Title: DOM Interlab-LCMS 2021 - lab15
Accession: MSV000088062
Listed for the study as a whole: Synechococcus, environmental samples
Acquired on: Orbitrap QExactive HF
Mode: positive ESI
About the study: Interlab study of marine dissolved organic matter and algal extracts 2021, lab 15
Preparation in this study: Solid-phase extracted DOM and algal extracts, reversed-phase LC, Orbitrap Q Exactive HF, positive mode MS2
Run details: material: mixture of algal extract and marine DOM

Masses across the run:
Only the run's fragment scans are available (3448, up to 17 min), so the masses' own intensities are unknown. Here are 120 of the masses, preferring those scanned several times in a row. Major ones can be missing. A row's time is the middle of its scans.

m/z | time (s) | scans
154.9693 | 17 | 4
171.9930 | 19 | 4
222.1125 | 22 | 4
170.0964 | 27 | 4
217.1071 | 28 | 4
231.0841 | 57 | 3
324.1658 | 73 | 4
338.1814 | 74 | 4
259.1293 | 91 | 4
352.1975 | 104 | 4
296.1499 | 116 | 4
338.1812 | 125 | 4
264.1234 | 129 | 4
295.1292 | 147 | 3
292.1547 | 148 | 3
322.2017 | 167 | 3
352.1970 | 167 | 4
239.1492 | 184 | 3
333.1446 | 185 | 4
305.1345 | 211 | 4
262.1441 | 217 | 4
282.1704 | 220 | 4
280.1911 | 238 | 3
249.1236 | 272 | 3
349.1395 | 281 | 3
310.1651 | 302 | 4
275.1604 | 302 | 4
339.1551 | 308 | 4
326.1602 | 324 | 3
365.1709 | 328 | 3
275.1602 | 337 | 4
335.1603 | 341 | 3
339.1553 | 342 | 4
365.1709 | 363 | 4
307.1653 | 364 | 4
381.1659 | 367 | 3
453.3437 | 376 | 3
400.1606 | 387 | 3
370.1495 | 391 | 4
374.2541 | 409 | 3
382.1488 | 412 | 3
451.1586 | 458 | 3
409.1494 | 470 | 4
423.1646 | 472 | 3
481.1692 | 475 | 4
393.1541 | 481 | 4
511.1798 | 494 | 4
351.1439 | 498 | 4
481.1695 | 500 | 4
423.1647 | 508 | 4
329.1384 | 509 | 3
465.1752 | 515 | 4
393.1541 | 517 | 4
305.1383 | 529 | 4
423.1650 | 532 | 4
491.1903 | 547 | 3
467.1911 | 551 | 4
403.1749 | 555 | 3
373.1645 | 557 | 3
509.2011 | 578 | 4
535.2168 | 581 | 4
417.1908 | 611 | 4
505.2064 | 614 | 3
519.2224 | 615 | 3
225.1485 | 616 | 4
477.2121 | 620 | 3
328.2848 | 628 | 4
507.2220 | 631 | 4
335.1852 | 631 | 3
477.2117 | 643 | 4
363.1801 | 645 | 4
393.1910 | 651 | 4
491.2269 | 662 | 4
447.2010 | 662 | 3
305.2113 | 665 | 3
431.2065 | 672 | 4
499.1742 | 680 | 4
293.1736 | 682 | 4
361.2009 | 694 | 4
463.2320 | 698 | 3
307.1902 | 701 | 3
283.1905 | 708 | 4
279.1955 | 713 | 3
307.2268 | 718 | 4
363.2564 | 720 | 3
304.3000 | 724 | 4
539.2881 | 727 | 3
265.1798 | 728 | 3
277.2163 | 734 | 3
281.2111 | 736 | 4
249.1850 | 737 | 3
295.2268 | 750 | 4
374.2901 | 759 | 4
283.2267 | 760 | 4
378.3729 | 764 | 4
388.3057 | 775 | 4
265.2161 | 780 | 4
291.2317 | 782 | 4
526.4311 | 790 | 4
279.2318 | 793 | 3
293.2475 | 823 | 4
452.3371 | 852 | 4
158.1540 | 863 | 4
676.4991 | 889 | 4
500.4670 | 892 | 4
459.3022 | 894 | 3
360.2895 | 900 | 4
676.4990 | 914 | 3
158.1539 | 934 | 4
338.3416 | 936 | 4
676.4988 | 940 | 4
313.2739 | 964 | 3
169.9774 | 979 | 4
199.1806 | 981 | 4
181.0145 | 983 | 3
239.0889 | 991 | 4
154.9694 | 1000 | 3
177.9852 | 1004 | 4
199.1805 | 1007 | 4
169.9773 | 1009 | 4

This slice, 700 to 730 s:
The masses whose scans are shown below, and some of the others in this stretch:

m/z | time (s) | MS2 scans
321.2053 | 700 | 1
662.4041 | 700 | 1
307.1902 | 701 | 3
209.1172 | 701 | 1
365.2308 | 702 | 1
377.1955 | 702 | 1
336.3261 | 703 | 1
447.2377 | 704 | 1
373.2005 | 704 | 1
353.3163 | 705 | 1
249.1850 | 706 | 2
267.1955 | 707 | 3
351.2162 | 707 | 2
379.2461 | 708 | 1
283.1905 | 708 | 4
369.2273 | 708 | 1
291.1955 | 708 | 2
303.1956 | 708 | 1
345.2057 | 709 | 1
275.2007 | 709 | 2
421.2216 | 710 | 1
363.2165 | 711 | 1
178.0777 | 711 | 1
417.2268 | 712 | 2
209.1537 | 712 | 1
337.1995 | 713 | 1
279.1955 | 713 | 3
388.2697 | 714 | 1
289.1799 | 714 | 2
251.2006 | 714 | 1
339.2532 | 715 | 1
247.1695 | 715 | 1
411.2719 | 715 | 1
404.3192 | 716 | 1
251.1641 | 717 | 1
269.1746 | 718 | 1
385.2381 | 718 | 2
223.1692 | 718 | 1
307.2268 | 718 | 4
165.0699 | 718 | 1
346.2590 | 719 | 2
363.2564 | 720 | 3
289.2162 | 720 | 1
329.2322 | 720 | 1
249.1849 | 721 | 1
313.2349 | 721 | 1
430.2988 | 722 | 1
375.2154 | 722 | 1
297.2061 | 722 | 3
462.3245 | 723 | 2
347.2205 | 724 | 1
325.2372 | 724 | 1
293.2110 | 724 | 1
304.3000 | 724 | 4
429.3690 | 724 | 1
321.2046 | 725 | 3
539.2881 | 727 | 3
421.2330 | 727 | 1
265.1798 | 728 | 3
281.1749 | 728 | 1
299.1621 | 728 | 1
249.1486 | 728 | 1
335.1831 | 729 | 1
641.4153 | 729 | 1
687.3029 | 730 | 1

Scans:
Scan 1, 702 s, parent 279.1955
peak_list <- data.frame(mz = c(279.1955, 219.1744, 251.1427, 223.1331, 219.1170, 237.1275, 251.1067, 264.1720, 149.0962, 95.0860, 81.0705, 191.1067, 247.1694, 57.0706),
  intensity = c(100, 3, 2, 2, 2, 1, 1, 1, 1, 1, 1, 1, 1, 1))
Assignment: The ion is C17H27O3+. This scan alone may not settle the call.
Fragment ions: 279.1955 precursor | 264.1720 C16H24O3+• | 247.1694 C16H23O2+ | 223.1331 C13H19O3+ | 219.1744 C15H23O+ | 191.1067 C12H15O2+ | 149.0962 C10H13O+ | 95.0860 C7H11+ | 81.0705 C6H9+ | 57.0706 C4H9+

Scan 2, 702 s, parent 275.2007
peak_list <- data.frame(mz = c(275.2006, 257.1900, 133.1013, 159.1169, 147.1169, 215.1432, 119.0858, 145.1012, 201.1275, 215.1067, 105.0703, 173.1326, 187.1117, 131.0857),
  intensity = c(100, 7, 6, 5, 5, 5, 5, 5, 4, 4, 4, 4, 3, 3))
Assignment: The ion is C18H27O2+.
Fragment ions: 275.2006 precursor | 257.1900 C18H25O+ | 215.1432 C15H19O+ | 201.1275 C14H17O+ | 187.1117 C13H15O+ | 173.1326 C13H17+ | 159.1169 C12H15+ | 147.1169 C11H15+ | 145.1012 C11H13+ | 133.1013 C10H13+ | 131.0857 C10H11+ | 119.0858 C9H11+ | 105.0703 C8H9+

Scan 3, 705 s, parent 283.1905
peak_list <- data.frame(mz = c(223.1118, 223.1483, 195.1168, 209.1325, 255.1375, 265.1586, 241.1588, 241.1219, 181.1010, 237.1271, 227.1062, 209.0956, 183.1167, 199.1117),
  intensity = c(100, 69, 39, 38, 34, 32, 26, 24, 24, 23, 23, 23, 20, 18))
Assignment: Best ion formula, uncertain: C16H27O4+. This spectrum alone may not be enough to confirm it.

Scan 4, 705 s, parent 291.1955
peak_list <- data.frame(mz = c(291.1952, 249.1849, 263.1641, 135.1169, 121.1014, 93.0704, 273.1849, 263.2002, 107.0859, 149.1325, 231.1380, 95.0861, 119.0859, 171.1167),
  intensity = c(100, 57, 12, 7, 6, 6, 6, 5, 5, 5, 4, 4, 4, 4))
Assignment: The ion is C18H27O3+.
Fragment ions: 291.1952 precursor | 273.1849 C18H25O2+ | 263.2002 C17H27O2+ | 263.1641 C16H23O3+ | 249.1849 C16H25O2+ | 231.1380 C15H19O2+ | 171.1167 C13H15+ | 149.1325 C11H17+ | 135.1169 C10H15+ | 121.1014 C9H13+ | 119.0859 C9H11+ | 107.0859 C8H11+ | 95.0861 C7H11+ | 93.0704 C7H9+

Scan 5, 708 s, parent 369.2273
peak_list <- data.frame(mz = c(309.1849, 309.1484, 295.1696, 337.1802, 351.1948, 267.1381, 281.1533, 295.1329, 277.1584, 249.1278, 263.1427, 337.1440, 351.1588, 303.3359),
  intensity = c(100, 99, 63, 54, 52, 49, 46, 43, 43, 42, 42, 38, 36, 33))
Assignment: Unknown.

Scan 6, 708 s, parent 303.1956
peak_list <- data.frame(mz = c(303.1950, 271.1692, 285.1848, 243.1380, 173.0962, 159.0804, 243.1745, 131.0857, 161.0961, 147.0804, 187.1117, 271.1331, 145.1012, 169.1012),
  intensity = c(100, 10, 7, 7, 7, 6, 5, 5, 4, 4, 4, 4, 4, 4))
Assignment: The ion is C19H27O3+.
Fragment ions: 303.1950 precursor | 285.1848 C19H25O2+ | 271.1692 C18H23O2+ | 243.1745 C17H23O+ | 243.1380 C16H19O2+ | 187.1117 C13H15O+ | 173.0962 C12H13O+ | 169.1012 C13H13+ | 161.0961 C11H13O+ | 159.0804 C11H11O+ | 147.0804 C10H11O+ | 145.1012 C11H13+ | 131.0857 C10H11+

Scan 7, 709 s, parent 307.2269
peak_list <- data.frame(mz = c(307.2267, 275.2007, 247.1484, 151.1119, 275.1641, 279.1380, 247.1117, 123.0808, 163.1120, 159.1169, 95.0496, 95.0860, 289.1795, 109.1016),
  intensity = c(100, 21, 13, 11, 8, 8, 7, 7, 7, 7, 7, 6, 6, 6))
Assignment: The ion is C19H31O3+.
Fragment ions: 307.2267 precursor | 275.2007 C18H27O2+ | 163.1120 C11H15O+ | 159.1169 C12H15+ | 151.1119 C10H15O+ | 123.0808 C8H11O+ | 109.1016 C8H13+ | 95.0860 C7H11+ | 95.0496 C6H7O+

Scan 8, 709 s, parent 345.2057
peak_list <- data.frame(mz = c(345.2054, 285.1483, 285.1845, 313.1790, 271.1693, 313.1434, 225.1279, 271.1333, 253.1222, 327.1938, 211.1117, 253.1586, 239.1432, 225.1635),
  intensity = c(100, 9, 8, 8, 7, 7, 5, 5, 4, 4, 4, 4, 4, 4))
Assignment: The ion is C21H29O4+.
Fragment ions: 345.2054 precursor | 285.1845 C19H25O2+ | 285.1483 C18H21O3+ | 271.1693 C18H23O2+ | 271.1333 C17H19O3+ | 253.1586 C18H21O+ | 239.1432 C17H19O+ | 225.1635 C17H21+ | 225.1279 C16H17O+ | 211.1117 C15H15O+

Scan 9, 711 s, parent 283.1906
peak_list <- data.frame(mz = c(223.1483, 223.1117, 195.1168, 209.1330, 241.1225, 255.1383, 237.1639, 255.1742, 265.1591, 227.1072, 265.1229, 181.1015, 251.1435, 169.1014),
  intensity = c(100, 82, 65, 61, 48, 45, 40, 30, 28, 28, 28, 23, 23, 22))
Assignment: Best ion formula, uncertain: C16H27O4+. This ion alone may not settle the call.

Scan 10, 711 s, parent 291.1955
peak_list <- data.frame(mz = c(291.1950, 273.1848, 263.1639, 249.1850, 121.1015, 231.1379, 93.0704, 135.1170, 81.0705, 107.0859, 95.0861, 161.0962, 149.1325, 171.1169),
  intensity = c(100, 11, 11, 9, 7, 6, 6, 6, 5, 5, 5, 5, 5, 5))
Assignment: The ion is C18H27O3+.
Fragment ions: 291.1950 precursor | 273.1848 C18H25O2+ | 263.1639 C16H23O3+ | 249.1850 C16H25O2+ | 231.1379 C15H19O2+ | 171.1169 C13H15+ | 161.0962 C11H13O+ | 149.1325 C11H17+ | 135.1170 C10H15+ | 121.1015 C9H13+ | 107.0859 C8H11+ | 95.0861 C7H11+ | 93.0704 C7H9+ | 81.0705 C6H9+

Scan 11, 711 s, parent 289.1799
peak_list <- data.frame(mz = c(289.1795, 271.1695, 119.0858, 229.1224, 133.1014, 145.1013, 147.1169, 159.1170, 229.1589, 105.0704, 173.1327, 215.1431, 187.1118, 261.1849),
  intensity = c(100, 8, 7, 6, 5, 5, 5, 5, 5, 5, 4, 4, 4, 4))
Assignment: The ion is C18H25O3+.
Fragment ions: 289.1795 precursor | 271.1695 C18H23O2+ | 261.1849 C17H25O2+ | 229.1589 C16H21O+ | 229.1224 C15H17O2+ | 215.1431 C15H19O+ | 187.1118 C13H15O+ | 173.1327 C13H17+ | 159.1170 C12H15+ | 147.1169 C11H15+ | 145.1013 C11H13+ | 133.1014 C10H13+ | 119.0858 C9H11+ | 105.0704 C8H9+

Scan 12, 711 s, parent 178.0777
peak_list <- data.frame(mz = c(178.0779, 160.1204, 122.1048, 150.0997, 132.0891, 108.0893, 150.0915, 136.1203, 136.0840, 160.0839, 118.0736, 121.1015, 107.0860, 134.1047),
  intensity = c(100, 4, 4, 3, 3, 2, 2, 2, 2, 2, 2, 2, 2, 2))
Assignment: No confident match or formula.

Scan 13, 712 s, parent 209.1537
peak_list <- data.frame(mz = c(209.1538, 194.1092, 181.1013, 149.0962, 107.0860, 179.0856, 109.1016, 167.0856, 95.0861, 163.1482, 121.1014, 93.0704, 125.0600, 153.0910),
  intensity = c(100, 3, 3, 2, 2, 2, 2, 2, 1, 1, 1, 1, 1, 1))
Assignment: The ion is C13H21O2+.
Fragment ions: 209.1538 precursor | 163.1482 C12H19+ | 153.0910 C9H13O2+ | 149.0962 C10H13O+ | 125.0600 C7H9O2+ | 121.1014 C9H13+ | 109.1016 C8H13+ | 107.0860 C8H11+ | 95.0861 C7H11+ | 93.0704 C7H9+

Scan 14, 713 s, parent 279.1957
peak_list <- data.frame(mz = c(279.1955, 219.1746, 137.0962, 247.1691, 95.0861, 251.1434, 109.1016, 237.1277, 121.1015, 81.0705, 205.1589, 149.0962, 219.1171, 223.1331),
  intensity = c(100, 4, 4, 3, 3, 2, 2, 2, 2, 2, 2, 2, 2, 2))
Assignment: The ion is C17H27O3+.
Fragment ions: 279.1955 precursor | 247.1691 C16H23O2+ | 223.1331 C13H19O3+ | 219.1746 C15H23O+ | 205.1589 C14H21O+ | 149.0962 C10H13O+ | 137.0962 C9H13O+ | 121.1015 C9H13+ | 109.1016 C8H13+ | 95.0861 C7H11+ | 81.0705 C6H9+

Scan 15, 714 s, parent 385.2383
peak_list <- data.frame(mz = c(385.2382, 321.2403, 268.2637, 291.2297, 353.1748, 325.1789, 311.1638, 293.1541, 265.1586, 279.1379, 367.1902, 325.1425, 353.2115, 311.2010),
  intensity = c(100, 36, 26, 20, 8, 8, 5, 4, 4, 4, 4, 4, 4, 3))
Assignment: Best ion formula, uncertain: C24H33O4+.

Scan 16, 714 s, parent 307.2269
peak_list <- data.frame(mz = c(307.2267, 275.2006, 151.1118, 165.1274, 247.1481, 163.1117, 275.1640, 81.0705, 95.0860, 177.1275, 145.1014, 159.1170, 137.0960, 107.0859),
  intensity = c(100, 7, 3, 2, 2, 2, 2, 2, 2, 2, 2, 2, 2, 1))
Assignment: The ion is C19H31O3+.
Fragment ions: 307.2267 precursor | 275.2006 C18H27O2+ | 177.1275 C12H17O+ | 165.1274 C11H17O+ | 163.1117 C11H15O+ | 159.1170 C12H15+ | 151.1118 C10H15O+ | 145.1014 C11H13+ | 137.0960 C9H13O+ | 107.0859 C8H11+ | 95.0860 C7H11+ | 81.0705 C6H9+

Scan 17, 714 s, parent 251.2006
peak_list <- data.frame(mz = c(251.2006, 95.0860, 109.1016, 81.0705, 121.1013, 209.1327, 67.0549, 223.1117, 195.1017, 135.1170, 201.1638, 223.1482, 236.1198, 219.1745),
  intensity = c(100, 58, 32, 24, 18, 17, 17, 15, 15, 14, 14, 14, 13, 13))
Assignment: Tentatively the lipid FA 15:3 methyl ester (C16H26O2, [M+H]+).
Fragment ions: 251.2006 precursor | 219.1745 C15H23O+ | 201.1638 C15H21+ | 135.1170 C10H15+ | 121.1013 C9H13+ | 109.1016 C8H13+ | 95.0860 C7H11+ | 81.0705 C6H9+ | 67.0549 C5H7+

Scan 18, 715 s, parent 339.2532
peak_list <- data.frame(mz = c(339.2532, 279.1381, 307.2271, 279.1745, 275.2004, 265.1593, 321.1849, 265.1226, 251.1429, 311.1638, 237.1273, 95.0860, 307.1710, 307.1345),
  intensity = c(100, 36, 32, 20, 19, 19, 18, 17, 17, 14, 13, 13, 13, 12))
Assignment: Best ion formula, uncertain: C20H35O4+.

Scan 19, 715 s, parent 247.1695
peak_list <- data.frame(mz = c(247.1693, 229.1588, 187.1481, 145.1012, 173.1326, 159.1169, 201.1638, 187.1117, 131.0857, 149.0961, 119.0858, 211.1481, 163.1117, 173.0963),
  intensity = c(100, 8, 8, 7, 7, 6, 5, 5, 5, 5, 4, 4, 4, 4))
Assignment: The ion is C16H23O2+.
Fragment ions: 247.1693 precursor | 229.1588 C16H21O+ | 211.1481 C16H19+ | 201.1638 C15H21+ | 187.1481 C14H19+ | 187.1117 C13H15O+ | 173.1326 C13H17+ | 173.0963 C12H13O+ | 163.1117 C11H15O+ | 159.1169 C12H15+ | 149.0961 C10H13O+ | 145.1012 C11H13+ | 131.0857 C10H11+ | 119.0858 C9H11+

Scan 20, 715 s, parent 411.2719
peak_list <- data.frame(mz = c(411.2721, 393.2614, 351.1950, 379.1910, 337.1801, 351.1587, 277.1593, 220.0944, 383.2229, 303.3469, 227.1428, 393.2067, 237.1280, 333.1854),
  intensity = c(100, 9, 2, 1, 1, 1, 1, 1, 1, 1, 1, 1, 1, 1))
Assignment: Precursor loses H2O to 393.2614. Tentative formulas, best first: C27H39OS+, score 0.09.

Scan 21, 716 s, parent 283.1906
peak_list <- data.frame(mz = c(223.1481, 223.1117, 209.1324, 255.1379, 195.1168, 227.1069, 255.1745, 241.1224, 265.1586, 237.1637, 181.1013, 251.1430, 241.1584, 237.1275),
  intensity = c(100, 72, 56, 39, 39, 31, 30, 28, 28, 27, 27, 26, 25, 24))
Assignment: Best ion formula, uncertain: C16H27O4+. This ion alone may not settle the call.

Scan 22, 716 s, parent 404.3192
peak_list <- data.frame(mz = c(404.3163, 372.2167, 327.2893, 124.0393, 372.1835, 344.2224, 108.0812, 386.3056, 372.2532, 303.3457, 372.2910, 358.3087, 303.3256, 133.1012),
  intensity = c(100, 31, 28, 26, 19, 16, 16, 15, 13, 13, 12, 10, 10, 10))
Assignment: Low-mass fragments fit 133.1012 C10H13+, 124.0393 C6H6NO2+, 108.0812 C7H10N+.

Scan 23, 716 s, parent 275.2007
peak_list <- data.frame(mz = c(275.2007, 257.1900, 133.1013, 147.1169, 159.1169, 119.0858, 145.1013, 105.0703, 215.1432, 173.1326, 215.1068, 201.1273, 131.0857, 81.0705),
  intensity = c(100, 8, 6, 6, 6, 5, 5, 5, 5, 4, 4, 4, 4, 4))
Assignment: The ion is C18H27O2+. Likely class: Fatty Acyls.
Fragment ions: 275.2007 precursor | 257.1900 C18H25O+ | 215.1432 C15H19O+ | 201.1273 C14H17O+ | 173.1326 C13H17+ | 159.1169 C12H15+ | 147.1169 C11H15+ | 145.1013 C11H13+ | 133.1013 C10H13+ | 131.0857 C10H11+ | 119.0858 C9H11+ | 105.0703 C8H9+ | 81.0705 C6H9+

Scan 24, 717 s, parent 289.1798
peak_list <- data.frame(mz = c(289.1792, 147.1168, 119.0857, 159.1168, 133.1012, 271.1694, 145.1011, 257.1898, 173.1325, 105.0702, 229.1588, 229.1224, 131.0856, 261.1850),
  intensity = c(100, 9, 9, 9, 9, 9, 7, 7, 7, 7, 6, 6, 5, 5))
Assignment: The ion is C18H25O3+. This scan alone may not settle the call.
Fragment ions: 289.1792 precursor | 271.1694 C18H23O2+ | 261.1850 C17H25O2+ | 229.1588 C16H21O+ | 229.1224 C15H17O2+ | 173.1325 C13H17+ | 159.1168 C12H15+ | 147.1168 C11H15+ | 145.1011 C11H13+ | 133.1012 C10H13+ | 131.0856 C10H11+ | 119.0857 C9H11+ | 105.0702 C8H9+

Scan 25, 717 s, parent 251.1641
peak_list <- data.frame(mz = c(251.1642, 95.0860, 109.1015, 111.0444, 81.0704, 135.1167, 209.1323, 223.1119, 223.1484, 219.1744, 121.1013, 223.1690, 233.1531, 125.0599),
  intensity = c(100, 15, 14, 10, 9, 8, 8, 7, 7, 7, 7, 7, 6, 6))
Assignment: The ion is C15H23O3+.
Fragment ions: 251.1642 precursor | 233.1531 C15H21O2+ | 223.1690 C14H23O2+ | 135.1167 C10H15+ | 125.0599 C7H9O2+ | 121.1013 C9H13+ | 111.0444 C6H7O2+ | 109.1015 C8H13+ | 95.0860 C7H11+ | 81.0704 C6H9+

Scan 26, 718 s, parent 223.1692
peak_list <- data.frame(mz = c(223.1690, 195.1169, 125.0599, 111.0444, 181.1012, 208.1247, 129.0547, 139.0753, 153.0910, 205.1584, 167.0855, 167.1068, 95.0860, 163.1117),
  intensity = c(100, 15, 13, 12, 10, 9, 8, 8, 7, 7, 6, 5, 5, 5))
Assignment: The ion is C14H23O2+.
Fragment ions: 223.1690 precursor | 205.1584 C14H21O+ | 167.1068 C10H15O2+ | 163.1117 C11H15O+ | 153.0910 C9H13O2+ | 139.0753 C8H11O2+ | 125.0599 C7H9O2+ | 111.0444 C6H7O2+ | 95.0860 C7H11+

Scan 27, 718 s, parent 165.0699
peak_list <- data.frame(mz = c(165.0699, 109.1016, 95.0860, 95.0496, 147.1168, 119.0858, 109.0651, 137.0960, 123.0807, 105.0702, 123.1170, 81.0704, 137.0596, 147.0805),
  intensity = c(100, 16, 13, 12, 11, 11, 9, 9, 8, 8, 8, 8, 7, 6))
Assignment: No confident match or formula.

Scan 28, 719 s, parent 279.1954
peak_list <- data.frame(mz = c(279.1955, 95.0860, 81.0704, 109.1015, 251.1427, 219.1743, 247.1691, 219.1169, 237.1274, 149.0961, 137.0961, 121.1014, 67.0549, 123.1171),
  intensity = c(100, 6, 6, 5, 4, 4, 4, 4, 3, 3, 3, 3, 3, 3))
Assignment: The ion is C17H27O3+.
Fragment ions: 279.1955 precursor | 247.1691 C16H23O2+ | 219.1743 C15H23O+ | 149.0961 C10H13O+ | 137.0961 C9H13O+ | 123.1171 C9H15+ | 121.1014 C9H13+ | 109.1015 C8H13+ | 95.0860 C7H11+ | 81.0704 C6H9+ | 67.0549 C5H7+

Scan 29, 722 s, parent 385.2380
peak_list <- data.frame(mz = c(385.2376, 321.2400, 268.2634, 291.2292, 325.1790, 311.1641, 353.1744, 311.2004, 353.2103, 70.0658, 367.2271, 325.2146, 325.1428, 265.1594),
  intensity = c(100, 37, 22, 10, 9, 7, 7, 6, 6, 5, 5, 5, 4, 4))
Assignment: Precursor loses H2O to 367.2271. Low-mass fragments fit 70.0658 C4H8N+.

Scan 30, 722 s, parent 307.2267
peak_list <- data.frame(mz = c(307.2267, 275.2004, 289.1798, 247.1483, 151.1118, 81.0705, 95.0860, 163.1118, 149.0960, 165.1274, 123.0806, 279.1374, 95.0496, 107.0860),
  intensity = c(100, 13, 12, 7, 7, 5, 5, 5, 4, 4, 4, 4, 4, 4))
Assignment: The ion is C19H31O3+.
Fragment ions: 307.2267 precursor | 275.2004 C18H27O2+ | 165.1274 C11H17O+ | 163.1118 C11H15O+ | 151.1118 C10H15O+ | 149.0960 C10H13O+ | 123.0806 C8H11O+ | 107.0860 C8H11+ | 95.0860 C7H11+ | 95.0496 C6H7O+ | 81.0705 C6H9+

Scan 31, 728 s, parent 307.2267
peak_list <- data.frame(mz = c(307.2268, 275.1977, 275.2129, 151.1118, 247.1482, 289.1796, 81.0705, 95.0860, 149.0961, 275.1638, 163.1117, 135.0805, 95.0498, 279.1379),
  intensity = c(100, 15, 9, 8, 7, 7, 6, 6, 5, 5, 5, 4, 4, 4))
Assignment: The ion is C19H31O3+.
Fragment ions: 307.2268 precursor | 163.1117 C11H15O+ | 151.1118 C10H15O+ | 149.0961 C10H13O+ | 135.0805 C9H11O+ | 95.0860 C7H11+ | 95.0498 C6H7O+ | 81.0705 C6H9+

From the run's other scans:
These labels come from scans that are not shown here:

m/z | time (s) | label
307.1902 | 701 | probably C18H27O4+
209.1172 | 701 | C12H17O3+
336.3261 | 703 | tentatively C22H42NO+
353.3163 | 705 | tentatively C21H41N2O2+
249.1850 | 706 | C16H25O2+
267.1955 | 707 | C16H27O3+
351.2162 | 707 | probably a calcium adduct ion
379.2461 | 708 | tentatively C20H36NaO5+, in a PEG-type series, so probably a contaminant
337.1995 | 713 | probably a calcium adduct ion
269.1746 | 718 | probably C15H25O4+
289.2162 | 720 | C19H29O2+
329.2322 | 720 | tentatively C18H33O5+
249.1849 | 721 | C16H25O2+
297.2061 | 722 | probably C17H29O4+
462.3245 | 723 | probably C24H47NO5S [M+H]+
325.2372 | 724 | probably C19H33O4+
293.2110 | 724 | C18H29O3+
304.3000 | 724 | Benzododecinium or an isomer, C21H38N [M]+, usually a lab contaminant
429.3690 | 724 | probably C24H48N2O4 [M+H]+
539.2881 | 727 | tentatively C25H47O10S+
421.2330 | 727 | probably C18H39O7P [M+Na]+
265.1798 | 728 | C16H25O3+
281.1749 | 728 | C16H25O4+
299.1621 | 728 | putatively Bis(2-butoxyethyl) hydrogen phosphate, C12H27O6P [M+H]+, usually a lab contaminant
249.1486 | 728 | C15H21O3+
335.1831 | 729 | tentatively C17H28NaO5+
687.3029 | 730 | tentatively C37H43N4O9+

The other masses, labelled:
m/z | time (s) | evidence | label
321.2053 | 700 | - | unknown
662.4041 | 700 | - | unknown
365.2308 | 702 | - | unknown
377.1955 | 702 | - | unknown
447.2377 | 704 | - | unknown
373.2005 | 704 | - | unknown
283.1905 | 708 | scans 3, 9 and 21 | tentatively C16H27O4+
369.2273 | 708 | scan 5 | unknown
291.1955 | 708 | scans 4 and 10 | C18H27O3+, in a PEG-type series, so probably a contaminant
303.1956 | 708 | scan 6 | C19H27O3+
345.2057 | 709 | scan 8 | C21H29O4+
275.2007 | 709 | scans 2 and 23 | C18H27O2+
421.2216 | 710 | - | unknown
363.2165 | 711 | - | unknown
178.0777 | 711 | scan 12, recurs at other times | unknown (perhaps background, or a peak's tail)
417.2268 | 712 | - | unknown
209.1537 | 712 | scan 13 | C13H21O2+
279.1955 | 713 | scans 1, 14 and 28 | probably C17H27O3+
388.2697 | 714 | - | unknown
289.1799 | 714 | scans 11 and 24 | C18H25O3+
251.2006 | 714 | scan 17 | tentatively FA 15:3 methyl ester, C16H26O2 [M+H]+
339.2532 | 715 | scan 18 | tentatively C20H35O4+
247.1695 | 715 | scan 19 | C16H23O2+, in a PEG-type series, so probably a contaminant
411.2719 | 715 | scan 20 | unknown
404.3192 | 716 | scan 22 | unknown
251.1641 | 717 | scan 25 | C15H23O3+
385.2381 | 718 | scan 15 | tentatively C24H33O4+
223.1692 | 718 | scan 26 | C14H23O2+
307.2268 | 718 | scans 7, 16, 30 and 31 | C19H31O3+
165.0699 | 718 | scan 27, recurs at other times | unknown (perhaps background, or a peak's tail)
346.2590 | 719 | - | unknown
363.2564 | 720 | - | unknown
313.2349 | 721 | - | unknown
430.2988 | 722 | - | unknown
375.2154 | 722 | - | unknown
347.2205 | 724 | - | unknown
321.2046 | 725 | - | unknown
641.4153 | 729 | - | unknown